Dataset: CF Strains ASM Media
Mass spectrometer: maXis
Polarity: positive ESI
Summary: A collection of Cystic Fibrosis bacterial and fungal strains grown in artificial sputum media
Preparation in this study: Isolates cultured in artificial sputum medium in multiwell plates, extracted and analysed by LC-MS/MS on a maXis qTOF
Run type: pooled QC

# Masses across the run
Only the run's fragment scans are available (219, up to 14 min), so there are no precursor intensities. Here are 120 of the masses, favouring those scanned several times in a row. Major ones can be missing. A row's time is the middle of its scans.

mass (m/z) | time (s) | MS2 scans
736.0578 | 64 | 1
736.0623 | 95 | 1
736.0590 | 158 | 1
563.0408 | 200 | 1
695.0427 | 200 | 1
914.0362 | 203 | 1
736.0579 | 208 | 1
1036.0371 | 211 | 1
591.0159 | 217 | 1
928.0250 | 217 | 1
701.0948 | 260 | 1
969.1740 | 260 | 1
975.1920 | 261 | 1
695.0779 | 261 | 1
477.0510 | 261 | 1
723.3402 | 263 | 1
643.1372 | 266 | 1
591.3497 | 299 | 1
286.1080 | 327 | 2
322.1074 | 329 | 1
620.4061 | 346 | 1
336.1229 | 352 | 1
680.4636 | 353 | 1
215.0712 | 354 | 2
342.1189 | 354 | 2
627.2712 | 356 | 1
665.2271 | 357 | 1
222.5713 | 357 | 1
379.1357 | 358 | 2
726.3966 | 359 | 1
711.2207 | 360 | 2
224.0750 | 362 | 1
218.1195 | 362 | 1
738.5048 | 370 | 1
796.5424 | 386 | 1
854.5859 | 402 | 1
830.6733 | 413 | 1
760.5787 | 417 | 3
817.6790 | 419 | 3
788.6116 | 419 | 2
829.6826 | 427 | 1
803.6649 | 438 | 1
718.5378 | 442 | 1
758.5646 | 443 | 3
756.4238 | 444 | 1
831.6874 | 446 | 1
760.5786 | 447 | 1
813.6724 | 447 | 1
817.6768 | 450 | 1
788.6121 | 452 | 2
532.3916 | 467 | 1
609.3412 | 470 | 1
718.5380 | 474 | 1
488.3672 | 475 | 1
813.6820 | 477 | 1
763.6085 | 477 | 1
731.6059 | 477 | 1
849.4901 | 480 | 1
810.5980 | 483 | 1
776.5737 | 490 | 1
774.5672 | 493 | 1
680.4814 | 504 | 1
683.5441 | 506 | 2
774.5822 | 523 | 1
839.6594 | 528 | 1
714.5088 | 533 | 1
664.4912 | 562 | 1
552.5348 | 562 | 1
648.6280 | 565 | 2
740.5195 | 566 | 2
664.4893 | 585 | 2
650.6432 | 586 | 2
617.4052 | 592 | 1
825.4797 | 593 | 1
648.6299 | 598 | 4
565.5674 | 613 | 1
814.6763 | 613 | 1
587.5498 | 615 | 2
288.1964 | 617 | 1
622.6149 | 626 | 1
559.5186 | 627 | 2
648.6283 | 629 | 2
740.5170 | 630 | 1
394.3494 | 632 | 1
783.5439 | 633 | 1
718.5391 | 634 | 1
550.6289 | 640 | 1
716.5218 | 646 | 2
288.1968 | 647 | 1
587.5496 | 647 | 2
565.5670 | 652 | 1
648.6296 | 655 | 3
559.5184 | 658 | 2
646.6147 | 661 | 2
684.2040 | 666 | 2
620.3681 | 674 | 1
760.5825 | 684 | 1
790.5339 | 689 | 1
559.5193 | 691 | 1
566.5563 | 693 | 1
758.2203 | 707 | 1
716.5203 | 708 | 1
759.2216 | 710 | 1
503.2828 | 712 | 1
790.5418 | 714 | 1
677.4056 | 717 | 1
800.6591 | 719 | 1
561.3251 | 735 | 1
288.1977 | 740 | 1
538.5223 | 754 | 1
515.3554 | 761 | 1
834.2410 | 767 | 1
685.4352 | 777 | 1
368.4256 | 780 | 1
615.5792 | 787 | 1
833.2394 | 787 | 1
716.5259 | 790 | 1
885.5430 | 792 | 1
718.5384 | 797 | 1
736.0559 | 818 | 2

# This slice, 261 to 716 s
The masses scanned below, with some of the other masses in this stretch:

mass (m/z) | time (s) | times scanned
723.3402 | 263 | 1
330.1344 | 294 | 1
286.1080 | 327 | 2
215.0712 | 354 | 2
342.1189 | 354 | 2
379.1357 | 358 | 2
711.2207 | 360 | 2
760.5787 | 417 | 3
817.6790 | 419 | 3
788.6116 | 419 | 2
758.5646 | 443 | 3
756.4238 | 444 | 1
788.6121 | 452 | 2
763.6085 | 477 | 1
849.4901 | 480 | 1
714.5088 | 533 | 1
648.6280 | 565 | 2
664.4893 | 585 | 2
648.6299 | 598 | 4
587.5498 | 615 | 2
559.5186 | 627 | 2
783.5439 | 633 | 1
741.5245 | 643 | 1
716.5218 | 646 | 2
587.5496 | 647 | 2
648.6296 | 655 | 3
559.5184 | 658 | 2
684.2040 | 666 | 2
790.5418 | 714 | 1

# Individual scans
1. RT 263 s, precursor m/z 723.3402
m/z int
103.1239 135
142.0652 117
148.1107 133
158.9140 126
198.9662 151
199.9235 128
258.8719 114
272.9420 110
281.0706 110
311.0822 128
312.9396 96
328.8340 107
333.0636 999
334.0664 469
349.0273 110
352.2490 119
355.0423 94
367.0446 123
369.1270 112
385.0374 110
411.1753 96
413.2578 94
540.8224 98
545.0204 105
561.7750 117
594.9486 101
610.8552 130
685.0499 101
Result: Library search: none. No formula scored well. Low-mass fragments fit 142.0652 C10H8N+, 103.1239 C5H15N2+.

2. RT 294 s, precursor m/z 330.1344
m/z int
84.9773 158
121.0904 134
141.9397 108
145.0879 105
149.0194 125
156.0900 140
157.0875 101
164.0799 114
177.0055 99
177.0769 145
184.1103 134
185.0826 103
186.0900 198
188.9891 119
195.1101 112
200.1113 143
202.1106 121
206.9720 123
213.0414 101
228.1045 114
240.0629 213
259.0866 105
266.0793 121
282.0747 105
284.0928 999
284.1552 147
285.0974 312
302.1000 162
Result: Ion C18H20NO5+, likely [M+H]+ of C18H19NO5; structure open.

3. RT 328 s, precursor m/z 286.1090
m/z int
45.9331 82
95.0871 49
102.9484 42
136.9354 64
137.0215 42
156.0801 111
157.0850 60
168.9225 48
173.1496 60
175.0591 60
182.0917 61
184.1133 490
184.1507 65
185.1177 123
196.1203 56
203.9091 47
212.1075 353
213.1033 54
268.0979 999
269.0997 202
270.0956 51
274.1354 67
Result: [M+H]+ of C16H15NO4, probably Coumarin 343, O=C(O)c1cc2cc3c4c(c2oc1=O)CCCN4CCC3. Confidence 0.79. Likely class: Coumarins and derivatives. This scan alone may not settle the call.
Possible structures for C16H15NO4 [M+H]+ (probability): 0.79 Coumarin 343, O=C(O)c1cc2cc3c4c(c2oc1=O)CCCN4CCC3; 0.21 something else
Assigned peaks: 156.0801 = C11H10N+ (loss of C5H6O4); 184.1133 = C13H14N+ (loss of C3H2O4); 212.1075 = C14H14NO+ (loss of C2H2O3); 268.0979 = C16H14NO3+ (loss of H2O)

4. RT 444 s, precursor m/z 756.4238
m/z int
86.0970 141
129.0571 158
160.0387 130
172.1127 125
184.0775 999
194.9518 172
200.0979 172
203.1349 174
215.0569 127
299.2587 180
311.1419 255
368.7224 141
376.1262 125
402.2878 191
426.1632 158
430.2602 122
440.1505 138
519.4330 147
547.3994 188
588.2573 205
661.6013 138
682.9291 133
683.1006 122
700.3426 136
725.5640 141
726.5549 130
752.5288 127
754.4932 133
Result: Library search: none. No formula scored well. Low-mass fragments fit 172.1127 C12H14N+, 86.0970 C5H12N+.

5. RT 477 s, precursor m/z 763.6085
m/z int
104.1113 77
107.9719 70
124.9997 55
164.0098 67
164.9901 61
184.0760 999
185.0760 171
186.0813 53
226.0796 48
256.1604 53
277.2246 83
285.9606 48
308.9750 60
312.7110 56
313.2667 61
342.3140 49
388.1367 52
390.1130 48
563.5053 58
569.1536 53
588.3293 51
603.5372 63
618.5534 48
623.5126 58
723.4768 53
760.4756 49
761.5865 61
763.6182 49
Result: Tentatively the lipid PC 34:0 (C42H84NO8P, [M+H]+). The selected precursor is its M+1 isotope peak. Confidence 0.58.

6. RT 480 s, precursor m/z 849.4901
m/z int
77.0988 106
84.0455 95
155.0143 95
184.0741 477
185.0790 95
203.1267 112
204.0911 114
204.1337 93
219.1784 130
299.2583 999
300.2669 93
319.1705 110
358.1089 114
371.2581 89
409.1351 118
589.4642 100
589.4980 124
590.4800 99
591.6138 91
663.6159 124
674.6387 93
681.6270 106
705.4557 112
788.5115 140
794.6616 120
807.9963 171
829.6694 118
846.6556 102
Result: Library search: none. No formula scored well. Low-mass fragments fit 84.0455 C4H6NO+.

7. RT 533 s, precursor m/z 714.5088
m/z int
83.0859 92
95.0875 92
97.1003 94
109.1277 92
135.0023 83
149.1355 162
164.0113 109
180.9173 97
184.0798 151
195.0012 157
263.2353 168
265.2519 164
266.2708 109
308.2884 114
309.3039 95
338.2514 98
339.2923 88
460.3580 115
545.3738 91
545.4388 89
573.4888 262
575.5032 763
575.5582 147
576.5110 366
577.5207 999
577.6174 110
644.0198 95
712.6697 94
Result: Tentatively the lipid PE 34:3 (C39H72NO8P, [M+H]+). Confidence 0.57.
Assigned peaks: 83.0859 = C6H11+; 97.1003 = C7H13+; 164.0113 = C4H7NO4P+; 263.2353 = C18H31O+; 265.2519 = C18H33O+; 460.3580 = C25H51NO4P+; 573.4888 = C37H65O4+ (loss of C2H8NO4P); 575.5032 = C37H67O4+ (loss of C2H6NO4P); 577.5207 = C37H69O4+ (loss of C2H4NO4P)

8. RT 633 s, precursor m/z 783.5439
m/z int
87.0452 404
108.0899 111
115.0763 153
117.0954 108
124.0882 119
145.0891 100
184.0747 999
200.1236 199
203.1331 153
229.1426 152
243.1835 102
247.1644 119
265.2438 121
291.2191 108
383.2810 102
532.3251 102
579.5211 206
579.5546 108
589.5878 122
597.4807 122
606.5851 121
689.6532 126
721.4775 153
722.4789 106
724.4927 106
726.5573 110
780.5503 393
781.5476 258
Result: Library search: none. No formula scored well. Low-mass fragments fit 115.0763 C6H11O2+, 87.0452 C4H7O2+.

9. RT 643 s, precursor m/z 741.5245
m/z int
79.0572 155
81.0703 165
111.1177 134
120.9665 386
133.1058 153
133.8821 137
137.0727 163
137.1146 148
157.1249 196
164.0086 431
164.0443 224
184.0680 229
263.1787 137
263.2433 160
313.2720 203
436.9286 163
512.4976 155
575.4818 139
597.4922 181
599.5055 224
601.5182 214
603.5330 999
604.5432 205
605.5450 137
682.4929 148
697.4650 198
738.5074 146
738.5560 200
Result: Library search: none. No formula scored well. Low-mass fragments fit 111.1177 C8H15+, 81.0703 C6H9+.

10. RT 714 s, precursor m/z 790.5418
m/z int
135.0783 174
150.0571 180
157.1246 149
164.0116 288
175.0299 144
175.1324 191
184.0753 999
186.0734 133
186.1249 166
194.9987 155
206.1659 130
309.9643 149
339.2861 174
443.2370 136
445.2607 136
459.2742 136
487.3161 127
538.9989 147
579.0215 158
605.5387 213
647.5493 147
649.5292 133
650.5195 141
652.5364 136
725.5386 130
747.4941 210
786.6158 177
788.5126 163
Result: Tentative composition C45H77NO8P+.

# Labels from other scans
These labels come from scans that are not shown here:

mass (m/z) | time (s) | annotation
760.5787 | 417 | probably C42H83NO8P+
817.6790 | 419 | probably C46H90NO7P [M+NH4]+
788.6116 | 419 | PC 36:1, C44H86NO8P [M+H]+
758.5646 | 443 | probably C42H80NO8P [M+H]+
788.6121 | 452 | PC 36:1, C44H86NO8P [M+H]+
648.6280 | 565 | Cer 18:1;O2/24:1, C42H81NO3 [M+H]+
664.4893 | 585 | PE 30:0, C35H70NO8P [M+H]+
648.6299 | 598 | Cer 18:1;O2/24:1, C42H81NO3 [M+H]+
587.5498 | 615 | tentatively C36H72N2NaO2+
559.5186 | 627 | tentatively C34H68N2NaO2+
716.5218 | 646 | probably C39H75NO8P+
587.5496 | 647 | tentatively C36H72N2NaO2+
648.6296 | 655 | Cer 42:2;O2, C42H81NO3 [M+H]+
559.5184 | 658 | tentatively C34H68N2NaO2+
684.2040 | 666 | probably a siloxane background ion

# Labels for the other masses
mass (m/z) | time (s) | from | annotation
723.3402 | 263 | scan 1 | not assigned
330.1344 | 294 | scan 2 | probably C18H19NO5 [M+H]+
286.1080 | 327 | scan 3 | likely Coumarin 343, C16H15NO4 [M+H]+, usually a lab contaminant
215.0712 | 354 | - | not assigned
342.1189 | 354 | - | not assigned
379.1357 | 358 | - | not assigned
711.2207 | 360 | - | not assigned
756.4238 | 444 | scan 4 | not assigned
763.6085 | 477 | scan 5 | perhaps an isotope peak of C42H85NO8P+
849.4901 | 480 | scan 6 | not assigned
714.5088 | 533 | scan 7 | tentatively PE 34:3, C39H72NO8P [M+H]+
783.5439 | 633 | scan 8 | not assigned
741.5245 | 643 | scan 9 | not assigned
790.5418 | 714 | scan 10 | tentatively C45H77NO8P+